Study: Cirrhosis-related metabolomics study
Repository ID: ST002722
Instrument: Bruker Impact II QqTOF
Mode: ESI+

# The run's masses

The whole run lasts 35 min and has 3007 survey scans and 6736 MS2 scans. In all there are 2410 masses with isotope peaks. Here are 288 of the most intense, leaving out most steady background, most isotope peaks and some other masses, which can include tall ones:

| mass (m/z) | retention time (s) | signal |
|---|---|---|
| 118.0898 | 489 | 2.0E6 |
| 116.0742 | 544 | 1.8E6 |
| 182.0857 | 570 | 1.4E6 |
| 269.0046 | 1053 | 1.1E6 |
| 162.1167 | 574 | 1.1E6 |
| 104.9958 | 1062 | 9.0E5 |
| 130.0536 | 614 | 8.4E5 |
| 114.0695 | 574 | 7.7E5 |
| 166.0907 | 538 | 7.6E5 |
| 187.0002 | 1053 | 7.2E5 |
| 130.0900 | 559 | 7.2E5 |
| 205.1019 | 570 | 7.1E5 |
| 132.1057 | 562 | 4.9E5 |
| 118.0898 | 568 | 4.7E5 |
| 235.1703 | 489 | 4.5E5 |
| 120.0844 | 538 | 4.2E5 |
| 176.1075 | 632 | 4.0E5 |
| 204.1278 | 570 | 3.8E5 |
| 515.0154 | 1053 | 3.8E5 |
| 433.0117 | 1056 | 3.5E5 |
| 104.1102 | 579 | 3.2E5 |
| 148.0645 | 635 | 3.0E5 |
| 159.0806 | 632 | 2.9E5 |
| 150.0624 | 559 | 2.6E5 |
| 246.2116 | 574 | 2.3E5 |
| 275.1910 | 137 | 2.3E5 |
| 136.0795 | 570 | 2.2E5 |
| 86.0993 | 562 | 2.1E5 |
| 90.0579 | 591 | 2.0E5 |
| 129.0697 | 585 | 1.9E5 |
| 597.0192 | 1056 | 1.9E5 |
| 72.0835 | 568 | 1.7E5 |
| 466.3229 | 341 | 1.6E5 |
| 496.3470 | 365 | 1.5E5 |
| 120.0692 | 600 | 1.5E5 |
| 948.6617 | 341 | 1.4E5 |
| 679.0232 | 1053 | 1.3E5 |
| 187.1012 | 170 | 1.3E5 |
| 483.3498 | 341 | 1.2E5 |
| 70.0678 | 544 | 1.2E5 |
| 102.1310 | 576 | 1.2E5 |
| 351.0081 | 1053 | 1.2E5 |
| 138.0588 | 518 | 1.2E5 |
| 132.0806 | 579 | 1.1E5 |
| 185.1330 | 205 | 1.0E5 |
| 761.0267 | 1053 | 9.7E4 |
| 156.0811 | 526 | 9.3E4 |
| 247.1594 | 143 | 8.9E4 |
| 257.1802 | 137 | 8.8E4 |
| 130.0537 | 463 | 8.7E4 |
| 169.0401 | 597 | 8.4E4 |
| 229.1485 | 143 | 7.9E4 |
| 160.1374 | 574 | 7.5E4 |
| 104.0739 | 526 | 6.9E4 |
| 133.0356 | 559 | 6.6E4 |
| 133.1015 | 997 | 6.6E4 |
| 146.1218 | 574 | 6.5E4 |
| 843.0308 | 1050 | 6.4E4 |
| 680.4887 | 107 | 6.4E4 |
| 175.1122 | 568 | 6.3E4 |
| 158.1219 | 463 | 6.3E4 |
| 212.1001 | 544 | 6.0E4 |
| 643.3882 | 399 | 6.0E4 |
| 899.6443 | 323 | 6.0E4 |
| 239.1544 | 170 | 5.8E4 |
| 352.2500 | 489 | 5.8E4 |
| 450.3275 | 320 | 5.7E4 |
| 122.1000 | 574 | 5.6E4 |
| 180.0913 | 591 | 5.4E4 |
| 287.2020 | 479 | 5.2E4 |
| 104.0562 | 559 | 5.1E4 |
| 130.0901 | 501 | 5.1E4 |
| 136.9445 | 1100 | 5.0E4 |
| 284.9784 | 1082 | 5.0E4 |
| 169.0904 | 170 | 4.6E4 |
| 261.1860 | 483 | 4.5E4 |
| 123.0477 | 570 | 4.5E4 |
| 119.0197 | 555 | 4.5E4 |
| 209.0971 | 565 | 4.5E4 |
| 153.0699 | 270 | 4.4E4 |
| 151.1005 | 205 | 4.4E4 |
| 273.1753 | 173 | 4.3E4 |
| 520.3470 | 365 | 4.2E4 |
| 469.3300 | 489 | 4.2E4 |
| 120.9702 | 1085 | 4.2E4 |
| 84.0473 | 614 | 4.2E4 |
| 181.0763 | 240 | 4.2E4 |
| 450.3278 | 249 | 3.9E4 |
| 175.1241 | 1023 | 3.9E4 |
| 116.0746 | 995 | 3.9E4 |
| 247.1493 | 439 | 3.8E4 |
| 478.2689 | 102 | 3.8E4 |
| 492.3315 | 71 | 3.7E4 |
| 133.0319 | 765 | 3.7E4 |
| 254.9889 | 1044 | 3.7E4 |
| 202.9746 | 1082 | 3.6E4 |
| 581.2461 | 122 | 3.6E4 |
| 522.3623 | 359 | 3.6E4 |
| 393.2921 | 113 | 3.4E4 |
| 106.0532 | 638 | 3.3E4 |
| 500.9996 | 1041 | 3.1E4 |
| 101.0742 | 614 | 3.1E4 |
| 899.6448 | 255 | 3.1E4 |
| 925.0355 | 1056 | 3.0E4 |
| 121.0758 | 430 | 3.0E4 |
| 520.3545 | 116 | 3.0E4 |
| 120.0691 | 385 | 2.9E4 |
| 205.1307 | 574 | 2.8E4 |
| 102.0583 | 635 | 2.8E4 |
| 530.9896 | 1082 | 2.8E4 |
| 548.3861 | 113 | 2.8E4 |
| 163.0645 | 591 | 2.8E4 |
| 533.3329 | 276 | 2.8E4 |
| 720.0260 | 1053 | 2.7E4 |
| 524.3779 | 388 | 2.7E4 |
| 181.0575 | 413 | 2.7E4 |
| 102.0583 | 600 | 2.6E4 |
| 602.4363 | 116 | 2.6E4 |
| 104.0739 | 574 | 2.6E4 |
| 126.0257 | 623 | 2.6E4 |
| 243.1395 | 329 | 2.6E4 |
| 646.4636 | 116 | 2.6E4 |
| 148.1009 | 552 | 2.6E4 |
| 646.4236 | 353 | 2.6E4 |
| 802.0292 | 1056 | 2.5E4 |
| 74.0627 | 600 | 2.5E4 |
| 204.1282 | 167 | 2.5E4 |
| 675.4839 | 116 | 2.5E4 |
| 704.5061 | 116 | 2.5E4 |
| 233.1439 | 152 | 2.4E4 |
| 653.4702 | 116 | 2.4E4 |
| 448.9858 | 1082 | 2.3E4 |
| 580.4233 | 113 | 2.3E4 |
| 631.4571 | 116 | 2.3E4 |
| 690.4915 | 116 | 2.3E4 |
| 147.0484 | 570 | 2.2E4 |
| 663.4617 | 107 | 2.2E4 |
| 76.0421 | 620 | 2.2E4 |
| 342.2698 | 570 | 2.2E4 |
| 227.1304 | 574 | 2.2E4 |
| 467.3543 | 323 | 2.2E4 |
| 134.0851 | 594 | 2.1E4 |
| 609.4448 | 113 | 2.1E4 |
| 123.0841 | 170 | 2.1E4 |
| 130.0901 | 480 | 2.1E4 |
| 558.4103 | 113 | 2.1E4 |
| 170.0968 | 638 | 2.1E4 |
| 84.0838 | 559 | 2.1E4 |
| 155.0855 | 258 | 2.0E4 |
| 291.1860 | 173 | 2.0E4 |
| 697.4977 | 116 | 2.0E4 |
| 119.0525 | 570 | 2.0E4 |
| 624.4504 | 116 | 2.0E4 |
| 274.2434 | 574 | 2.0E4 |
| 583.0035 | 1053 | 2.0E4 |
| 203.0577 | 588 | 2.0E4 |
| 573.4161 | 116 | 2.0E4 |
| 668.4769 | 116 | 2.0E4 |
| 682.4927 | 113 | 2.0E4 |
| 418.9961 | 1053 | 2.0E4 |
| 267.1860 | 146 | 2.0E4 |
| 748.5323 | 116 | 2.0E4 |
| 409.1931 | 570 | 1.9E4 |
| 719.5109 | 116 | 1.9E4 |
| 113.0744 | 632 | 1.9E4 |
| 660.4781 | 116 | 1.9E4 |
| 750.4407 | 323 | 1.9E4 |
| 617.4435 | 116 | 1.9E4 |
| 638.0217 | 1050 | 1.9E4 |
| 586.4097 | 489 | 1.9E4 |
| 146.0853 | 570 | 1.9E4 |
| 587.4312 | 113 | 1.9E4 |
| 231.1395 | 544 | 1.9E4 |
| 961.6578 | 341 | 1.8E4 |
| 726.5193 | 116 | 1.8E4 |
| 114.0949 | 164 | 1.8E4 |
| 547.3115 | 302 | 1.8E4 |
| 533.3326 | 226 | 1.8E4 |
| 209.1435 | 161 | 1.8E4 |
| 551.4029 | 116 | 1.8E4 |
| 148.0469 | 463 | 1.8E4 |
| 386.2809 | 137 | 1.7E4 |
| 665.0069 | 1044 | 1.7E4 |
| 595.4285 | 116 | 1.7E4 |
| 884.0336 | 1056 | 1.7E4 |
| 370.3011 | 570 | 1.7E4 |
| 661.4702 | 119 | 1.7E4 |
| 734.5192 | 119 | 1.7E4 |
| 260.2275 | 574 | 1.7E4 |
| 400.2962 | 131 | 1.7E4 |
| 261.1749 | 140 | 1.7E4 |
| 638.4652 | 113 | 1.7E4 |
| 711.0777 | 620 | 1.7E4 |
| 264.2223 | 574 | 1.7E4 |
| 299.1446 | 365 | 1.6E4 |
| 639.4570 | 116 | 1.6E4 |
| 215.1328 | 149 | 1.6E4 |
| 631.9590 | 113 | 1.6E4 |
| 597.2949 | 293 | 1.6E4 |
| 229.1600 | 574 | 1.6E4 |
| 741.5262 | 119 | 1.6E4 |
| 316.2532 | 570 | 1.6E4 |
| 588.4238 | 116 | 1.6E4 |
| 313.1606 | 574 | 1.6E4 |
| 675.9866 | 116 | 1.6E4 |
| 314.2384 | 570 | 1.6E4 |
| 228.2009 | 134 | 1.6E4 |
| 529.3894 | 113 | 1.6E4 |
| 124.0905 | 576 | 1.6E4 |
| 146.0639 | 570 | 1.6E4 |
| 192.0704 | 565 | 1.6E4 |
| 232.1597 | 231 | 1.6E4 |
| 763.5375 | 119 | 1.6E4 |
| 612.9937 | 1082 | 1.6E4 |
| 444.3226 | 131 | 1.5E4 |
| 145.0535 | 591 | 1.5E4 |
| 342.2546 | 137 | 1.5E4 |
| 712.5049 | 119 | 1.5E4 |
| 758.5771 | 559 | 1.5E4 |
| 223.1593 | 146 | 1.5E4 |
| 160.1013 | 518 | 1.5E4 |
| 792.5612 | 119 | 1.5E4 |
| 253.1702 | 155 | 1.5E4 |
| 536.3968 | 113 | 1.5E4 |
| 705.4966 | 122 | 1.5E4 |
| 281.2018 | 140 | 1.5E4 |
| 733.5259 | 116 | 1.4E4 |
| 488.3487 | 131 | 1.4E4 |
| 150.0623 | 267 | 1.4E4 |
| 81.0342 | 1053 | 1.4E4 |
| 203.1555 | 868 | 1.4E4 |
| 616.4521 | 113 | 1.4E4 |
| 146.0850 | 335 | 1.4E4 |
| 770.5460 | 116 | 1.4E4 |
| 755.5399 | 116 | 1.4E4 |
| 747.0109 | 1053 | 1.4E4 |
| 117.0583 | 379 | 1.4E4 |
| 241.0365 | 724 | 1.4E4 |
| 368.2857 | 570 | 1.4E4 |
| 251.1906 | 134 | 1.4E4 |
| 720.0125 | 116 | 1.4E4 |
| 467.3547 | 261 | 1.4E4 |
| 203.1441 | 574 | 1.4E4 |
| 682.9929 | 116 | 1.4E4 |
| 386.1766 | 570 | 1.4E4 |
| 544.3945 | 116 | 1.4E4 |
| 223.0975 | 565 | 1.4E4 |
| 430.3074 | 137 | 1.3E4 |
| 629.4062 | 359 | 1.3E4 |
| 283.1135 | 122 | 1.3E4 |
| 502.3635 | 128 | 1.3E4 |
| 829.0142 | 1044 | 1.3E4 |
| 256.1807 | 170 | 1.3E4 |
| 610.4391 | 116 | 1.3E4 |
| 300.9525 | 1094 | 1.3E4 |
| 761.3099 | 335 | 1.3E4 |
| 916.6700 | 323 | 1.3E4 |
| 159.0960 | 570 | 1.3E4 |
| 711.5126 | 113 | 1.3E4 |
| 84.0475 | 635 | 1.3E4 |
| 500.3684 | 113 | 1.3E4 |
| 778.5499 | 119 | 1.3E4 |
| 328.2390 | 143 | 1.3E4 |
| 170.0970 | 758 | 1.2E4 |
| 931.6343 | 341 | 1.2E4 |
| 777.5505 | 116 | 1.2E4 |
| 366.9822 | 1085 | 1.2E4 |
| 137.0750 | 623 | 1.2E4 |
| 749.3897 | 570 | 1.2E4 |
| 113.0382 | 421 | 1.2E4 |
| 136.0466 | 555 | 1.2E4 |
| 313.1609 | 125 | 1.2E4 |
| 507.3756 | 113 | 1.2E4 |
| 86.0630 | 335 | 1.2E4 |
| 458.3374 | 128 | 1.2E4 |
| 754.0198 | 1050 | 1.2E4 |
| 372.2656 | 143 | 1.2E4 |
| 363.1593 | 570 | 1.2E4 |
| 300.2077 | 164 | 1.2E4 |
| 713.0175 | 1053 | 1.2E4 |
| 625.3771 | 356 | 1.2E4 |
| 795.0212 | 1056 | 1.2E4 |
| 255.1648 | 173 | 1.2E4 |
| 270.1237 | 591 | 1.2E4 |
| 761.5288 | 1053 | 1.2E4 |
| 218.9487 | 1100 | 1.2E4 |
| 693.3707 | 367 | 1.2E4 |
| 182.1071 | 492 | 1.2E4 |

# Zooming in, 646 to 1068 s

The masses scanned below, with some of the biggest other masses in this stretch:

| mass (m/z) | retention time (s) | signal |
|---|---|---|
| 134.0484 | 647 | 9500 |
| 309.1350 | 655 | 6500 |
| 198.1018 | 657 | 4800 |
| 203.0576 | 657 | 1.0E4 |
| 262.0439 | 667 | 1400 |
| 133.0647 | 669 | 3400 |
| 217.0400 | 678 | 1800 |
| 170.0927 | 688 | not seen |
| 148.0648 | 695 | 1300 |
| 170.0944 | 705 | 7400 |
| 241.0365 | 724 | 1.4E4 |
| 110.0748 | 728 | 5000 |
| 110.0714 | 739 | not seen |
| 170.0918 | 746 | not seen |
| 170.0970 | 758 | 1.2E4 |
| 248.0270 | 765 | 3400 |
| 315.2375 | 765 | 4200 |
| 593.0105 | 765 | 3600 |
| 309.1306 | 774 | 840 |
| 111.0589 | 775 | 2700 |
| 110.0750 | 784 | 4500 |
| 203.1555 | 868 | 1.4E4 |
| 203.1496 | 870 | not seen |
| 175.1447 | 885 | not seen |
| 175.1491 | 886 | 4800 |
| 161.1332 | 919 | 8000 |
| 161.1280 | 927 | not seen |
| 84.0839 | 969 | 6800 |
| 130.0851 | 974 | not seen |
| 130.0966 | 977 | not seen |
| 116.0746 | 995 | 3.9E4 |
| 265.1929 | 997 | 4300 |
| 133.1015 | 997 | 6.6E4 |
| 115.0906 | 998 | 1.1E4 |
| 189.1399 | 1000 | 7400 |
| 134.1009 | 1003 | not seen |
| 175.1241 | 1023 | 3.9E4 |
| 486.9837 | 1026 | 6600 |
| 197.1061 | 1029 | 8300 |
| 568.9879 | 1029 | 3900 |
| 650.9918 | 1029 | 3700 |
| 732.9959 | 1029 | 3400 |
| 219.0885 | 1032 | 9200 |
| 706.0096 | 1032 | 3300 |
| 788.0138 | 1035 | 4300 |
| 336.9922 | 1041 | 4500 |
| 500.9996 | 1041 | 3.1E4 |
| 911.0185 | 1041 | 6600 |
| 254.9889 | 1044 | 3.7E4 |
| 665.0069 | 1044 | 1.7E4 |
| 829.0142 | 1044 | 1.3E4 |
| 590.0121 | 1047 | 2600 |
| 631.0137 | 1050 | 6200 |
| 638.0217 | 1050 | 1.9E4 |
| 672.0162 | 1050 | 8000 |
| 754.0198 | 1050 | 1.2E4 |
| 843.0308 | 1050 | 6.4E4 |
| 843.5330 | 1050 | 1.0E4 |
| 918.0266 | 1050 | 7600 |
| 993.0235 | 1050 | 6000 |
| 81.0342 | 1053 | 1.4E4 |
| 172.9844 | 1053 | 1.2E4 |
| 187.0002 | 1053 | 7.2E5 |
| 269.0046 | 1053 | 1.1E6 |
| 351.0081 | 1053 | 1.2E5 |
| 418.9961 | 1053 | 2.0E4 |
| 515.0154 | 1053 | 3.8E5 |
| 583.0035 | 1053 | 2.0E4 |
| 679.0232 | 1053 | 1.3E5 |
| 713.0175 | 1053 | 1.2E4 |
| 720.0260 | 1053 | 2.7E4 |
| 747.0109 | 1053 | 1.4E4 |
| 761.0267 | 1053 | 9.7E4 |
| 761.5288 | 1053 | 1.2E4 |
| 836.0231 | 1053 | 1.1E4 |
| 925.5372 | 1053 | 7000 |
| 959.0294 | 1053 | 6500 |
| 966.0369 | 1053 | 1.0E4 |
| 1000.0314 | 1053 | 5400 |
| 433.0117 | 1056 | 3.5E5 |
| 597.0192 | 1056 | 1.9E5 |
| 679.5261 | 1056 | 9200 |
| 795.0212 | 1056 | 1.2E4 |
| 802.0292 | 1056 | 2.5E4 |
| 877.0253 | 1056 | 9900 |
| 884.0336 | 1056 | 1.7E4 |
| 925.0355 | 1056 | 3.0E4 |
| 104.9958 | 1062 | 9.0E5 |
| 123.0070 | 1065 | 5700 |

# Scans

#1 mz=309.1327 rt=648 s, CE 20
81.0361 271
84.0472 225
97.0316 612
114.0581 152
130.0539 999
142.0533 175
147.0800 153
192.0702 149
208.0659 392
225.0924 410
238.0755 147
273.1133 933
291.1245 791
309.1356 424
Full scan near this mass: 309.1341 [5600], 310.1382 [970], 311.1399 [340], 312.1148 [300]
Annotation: Tentative composition C11H21N2O8+. A better scan would help confirm this.

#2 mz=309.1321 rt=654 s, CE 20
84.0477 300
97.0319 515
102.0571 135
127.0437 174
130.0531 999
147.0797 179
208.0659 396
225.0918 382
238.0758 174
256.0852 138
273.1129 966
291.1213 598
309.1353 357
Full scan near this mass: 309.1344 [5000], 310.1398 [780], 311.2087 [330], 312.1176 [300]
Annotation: C11H21N2O8+; most likely C11H20N2O8 as [M+H]+. No structure assigned.

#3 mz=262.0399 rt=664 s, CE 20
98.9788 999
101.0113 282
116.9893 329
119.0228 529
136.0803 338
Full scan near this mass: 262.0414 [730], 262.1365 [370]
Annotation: [M+H]+ of C9H11NO6S; best candidate, uncertain: tyrosine O-sulfate, NC(Cc1ccc(OS(=O)(=O)O)cc1)C(=O)O. A better scan would help confirm this.
Structure candidates for C9H11NO6S [M+H]+, most likely first:
56% tyrosine O-sulfate, NC(Cc1ccc(OS(=O)(=O)O)cc1)C(=O)O
44% not listed

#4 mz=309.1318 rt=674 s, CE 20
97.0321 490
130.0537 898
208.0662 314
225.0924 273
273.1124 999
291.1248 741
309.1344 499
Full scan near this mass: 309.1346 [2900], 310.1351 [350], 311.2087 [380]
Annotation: Tentative composition C11H21N2O8+. A better scan would help confirm this.

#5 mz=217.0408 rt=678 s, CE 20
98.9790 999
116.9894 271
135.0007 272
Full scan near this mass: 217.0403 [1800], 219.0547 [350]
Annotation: Reads as inorganic or metal-containing ion. A better scan would help confirm this.

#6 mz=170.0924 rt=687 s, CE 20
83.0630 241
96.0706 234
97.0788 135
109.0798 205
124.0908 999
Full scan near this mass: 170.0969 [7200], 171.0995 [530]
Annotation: Tentative composition C7H12N3O2+. A better scan would help confirm this.

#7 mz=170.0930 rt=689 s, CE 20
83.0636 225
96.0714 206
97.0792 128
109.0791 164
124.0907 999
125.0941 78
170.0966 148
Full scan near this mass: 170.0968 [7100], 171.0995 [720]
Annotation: Tentative composition C7H12N3O2+. A better scan would help confirm this.

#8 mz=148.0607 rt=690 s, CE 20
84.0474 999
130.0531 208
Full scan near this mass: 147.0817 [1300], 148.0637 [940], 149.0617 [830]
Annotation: Tentative composition C5H10NO4+. A better scan would help confirm this. Much of the strong signal is not assigned to this ion.

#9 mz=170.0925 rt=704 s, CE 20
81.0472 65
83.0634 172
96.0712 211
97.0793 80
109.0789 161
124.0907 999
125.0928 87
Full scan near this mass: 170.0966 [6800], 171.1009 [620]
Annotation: Tentative composition C7H12N3O2+. A better scan would help confirm this.

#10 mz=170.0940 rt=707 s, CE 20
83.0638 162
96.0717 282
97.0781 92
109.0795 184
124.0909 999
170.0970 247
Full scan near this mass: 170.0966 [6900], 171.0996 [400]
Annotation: Ion formula C7H12N3O2+; adduct and structure open. A better scan would help confirm this.

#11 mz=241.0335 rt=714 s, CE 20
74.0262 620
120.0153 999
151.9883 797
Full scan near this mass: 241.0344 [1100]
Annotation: Likely Cystine, NC(CSSCC(N)C(=O)O)C(=O)O (C6H12N2O4S2, [M+H]+). Likely class: Carboxylic acids and derivatives.
Structure candidates for C6H12N2O4S2 [M+H]+, most likely first:
88% Cystine, NC(CSSCC(N)C(=O)O)C(=O)O
12% not listed

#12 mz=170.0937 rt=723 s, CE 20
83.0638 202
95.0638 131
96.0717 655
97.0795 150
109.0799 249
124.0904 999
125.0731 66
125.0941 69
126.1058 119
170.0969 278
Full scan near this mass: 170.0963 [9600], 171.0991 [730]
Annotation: Ion formula C7H12N3O2+; adduct and structure open. A better scan would help confirm this.

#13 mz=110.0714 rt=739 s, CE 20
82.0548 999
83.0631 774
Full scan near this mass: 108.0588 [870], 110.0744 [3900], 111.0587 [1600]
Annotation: Tentative composition C5H8N3+. Much of the strong signal is not assigned to this ion.

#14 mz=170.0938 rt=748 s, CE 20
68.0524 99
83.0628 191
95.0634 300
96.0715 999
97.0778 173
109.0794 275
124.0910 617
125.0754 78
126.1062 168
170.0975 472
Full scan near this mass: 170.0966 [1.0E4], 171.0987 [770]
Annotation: Ion formula C7H12N3O2+; adduct and structure open. A better scan would help confirm this. Much of the strong signal is not assigned to this ion.

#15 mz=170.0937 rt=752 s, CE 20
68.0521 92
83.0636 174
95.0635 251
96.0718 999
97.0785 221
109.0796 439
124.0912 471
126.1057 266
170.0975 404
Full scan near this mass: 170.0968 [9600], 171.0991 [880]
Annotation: Tentative composition C7H12N3O2+. A better scan would help confirm this. Much of the strong signal is not assigned to this ion.

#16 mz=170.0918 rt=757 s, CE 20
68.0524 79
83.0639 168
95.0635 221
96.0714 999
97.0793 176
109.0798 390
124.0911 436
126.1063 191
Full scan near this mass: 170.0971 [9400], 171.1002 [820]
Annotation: Tentative composition C7H12N3O2+. A better scan would help confirm this. Much of the strong signal is not assigned to this ion.

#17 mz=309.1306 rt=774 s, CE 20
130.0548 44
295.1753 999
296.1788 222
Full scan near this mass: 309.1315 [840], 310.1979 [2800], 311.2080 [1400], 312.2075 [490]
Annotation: Ion formula C11H21N2O8+; adduct and structure open. A better scan would help confirm this. Much of the strong signal is not assigned to this ion.

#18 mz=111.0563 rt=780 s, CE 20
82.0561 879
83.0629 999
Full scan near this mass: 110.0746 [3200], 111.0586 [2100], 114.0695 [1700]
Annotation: Ion formula C5H7N2O+; adduct and structure open. A better scan would help confirm this.

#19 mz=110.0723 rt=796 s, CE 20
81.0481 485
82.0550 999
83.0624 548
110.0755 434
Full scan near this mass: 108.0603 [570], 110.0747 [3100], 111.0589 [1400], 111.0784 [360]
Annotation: Ion formula C5H8N3+; adduct and structure open. A better scan would help confirm this. Much of the strong signal is not assigned to this ion.

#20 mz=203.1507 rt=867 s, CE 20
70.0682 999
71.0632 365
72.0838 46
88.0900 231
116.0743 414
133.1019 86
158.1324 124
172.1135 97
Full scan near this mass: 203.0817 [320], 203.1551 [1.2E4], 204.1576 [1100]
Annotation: Tentative composition C8H19N4O2+. A better scan would help confirm this. Much of the strong signal is not assigned to this ion.

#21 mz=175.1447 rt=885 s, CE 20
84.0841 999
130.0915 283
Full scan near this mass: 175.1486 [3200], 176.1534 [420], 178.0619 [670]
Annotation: Tentative composition C8H19N2O2+. A better scan would help confirm this. Much of the strong signal is not assigned to this ion.

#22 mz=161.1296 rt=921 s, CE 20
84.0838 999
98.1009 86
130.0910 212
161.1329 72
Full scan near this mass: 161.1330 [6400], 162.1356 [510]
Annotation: Tentative composition C7H17N2O2+. A better scan would help confirm this. Much of the strong signal is not assigned to this ion.

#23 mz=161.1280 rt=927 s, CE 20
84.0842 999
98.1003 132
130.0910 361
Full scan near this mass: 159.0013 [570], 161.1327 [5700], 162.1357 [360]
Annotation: Tentative composition C7H17N2O2+. A better scan would help confirm this. Much of the strong signal is not assigned to this ion.

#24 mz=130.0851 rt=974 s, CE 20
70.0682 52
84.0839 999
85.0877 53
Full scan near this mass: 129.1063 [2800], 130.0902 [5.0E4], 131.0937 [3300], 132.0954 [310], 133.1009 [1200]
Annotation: Tentative composition C6H12NO2+. A better scan would help confirm this. Much of the strong signal is not assigned to this ion.

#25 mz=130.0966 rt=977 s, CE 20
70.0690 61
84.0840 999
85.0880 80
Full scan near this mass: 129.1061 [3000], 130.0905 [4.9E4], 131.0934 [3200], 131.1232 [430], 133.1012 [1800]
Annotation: Tentative composition C5H12N3O+. A better scan would help confirm this. Much of the strong signal is not assigned to this ion.

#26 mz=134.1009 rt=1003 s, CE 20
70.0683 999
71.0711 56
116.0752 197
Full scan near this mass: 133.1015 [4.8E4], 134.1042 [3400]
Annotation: Tentative composition C5H13N2O2+. The selected precursor is its M+1 isotope peak.

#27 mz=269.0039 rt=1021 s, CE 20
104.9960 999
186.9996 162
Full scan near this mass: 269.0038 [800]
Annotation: Probably not a sample metabolite as such: salt cluster ion, C6H9O6Na4+.

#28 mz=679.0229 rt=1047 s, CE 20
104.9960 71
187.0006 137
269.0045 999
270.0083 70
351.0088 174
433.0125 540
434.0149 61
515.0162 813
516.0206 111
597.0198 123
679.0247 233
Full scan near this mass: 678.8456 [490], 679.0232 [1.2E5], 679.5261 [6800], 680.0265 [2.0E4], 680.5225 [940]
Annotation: Probably not a sample metabolite as such: salt cluster ion, C16H24O16Na9+. A better scan would help confirm this.

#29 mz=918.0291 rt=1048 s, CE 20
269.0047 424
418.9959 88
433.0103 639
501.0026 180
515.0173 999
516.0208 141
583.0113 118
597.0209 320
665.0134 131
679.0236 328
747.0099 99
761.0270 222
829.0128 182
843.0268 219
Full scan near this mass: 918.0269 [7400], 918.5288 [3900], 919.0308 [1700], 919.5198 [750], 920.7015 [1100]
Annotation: Reads as multiply charged ion. Another ion of the same compound would help confirm this.

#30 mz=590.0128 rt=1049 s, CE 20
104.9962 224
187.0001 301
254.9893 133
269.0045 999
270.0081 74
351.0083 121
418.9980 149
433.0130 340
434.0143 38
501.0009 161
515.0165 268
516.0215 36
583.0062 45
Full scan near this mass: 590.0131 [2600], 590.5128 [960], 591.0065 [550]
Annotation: Reads as multiply charged ion. Another ion of the same compound would help confirm this.

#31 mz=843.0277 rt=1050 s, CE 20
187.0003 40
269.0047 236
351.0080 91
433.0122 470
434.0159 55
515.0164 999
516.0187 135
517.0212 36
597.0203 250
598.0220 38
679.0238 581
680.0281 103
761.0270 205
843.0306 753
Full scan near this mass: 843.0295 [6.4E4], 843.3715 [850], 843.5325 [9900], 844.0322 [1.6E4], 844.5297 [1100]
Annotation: Probably not a sample metabolite as such: salt cluster ion, C20H30O20Na11+.

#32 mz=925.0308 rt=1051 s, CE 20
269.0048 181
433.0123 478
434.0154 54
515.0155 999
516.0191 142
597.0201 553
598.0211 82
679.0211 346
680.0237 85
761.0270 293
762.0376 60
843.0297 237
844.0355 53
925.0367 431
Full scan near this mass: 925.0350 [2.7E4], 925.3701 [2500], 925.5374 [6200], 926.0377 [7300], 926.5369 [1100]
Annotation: Probably not a sample metabolite as such: salt cluster ion, C22H33O22Na12+.

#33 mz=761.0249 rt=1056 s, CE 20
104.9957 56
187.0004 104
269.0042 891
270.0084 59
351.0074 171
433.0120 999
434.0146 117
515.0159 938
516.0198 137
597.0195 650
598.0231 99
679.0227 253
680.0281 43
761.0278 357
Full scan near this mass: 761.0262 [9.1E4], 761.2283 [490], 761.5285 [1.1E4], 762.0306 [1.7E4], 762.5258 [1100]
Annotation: Probably not a sample metabolite as such: salt cluster ion, C18H27O18Na10+.

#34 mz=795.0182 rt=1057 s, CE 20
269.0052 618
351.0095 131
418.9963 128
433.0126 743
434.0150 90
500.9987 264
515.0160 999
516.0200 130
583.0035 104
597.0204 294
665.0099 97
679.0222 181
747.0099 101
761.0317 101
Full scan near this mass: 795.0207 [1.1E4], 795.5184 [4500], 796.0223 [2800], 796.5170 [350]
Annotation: Reads as multiply charged ion. Another ion of the same compound would help confirm this.

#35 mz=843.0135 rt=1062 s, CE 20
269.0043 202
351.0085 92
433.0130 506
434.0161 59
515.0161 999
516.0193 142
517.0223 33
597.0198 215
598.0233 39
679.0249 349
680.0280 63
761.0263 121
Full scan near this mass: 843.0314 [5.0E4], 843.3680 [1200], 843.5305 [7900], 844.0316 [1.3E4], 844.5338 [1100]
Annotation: Probably not a sample metabolite as such: salt cluster ion, C20H30O20Na11+.

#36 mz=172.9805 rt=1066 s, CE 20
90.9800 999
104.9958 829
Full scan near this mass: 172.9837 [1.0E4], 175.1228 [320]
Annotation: Probably not a sample metabolite as such: salt cluster ion, C3H4O4Na3+.

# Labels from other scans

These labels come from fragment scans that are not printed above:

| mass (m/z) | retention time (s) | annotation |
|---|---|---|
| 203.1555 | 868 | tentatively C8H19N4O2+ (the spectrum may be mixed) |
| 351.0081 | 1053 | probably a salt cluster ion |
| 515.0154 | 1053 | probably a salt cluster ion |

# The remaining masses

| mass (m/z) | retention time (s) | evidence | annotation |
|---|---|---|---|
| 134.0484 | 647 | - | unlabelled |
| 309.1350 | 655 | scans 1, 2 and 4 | probably C11H20N2O8 [M+H]+ |
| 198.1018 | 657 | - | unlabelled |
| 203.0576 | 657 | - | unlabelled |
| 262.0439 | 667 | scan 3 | tentatively tyrosine O-sulfate, C9H11NO6S [M+H]+ |
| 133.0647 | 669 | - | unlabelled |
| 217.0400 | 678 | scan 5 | probably an inorganic or metal-containing ion |
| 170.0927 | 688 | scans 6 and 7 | tentatively C7H12N3O2+ (not in the survey scan, so doubtful) |
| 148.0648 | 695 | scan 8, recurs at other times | tentatively C5H10NO4+ (the spectrum may be mixed) (perhaps background, or a peak's tail) |
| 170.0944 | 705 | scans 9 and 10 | tentatively C7H12N3O2+ |
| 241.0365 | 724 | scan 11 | likely Cystine, C6H12N2O4S2 [M+H]+ |
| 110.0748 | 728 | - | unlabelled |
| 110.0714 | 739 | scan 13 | tentatively C5H8N3+ (the spectrum may be mixed) (not in the survey scan, so doubtful) |
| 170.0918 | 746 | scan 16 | tentatively C7H12N3O2+ (the spectrum may be mixed) (not in the survey scan, so doubtful) |
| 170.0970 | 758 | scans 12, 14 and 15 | probably C7H12N3O2+ |
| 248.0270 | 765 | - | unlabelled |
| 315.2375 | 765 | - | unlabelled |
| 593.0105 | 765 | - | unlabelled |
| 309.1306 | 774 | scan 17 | probably C11H21N2O8+ (the spectrum may be mixed) |
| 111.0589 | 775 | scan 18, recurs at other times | probably C5H7N2O+ (perhaps background, or a peak's tail) |
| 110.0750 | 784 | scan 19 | probably C5H8N3+ (the spectrum may be mixed) |
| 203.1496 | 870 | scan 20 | tentatively C8H19N4O2+ (the spectrum may be mixed) (not in the survey scan, so doubtful) |
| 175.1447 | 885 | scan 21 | tentatively C8H19N2O2+ (the spectrum may be mixed) (not in the survey scan, so doubtful) |
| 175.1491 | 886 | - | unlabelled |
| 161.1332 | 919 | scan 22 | tentatively C7H17N2O2+ (the spectrum may be mixed) |
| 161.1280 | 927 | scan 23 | tentatively C7H17N2O2+ (the spectrum may be mixed) (not in the survey scan, so doubtful) |
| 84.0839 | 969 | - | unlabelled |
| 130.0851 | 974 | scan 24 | tentatively C6H12NO2+ (the spectrum may be mixed) (not in the survey scan, so doubtful) |
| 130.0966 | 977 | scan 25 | tentatively C5H12N3O+ (the spectrum may be mixed) (not in the survey scan, so doubtful) |
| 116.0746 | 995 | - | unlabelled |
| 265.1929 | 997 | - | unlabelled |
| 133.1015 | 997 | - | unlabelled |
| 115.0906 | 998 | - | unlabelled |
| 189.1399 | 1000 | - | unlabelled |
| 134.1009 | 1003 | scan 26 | perhaps an isotope peak of C5H13N2O2+ (not in the survey scan, so doubtful) |
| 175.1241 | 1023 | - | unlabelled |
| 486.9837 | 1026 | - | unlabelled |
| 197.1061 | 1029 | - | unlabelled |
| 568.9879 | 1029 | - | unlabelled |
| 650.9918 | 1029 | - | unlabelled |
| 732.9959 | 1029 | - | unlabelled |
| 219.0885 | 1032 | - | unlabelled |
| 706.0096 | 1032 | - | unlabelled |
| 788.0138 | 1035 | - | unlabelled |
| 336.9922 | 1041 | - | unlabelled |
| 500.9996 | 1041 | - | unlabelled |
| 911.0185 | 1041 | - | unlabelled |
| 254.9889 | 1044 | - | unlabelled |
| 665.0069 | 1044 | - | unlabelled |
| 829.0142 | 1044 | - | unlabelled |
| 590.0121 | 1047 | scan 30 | probably a multiply charged ion |
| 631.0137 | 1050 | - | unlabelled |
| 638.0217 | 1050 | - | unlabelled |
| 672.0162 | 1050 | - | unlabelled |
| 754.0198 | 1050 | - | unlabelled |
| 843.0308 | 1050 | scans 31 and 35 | probably a salt cluster ion |
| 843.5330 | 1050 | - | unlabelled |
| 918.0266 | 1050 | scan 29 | probably a multiply charged ion |
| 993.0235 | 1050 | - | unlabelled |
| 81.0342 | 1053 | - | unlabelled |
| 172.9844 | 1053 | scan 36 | probably a salt cluster ion |
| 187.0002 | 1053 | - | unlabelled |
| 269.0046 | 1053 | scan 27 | probably a salt cluster ion |
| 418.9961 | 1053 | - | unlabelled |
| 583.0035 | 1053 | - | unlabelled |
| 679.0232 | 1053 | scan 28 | probably a salt cluster ion |
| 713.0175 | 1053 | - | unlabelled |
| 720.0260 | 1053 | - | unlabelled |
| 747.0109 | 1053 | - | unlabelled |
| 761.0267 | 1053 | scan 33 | probably a salt cluster ion |
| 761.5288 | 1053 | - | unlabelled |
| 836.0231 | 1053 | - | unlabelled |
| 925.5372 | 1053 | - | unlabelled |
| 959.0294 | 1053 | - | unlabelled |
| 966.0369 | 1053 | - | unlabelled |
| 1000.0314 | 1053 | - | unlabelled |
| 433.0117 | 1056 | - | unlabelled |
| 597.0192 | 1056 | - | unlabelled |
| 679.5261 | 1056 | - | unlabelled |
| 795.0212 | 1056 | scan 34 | probably a multiply charged ion |
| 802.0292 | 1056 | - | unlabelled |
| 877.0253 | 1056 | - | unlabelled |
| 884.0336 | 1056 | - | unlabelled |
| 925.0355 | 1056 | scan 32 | probably a salt cluster ion |
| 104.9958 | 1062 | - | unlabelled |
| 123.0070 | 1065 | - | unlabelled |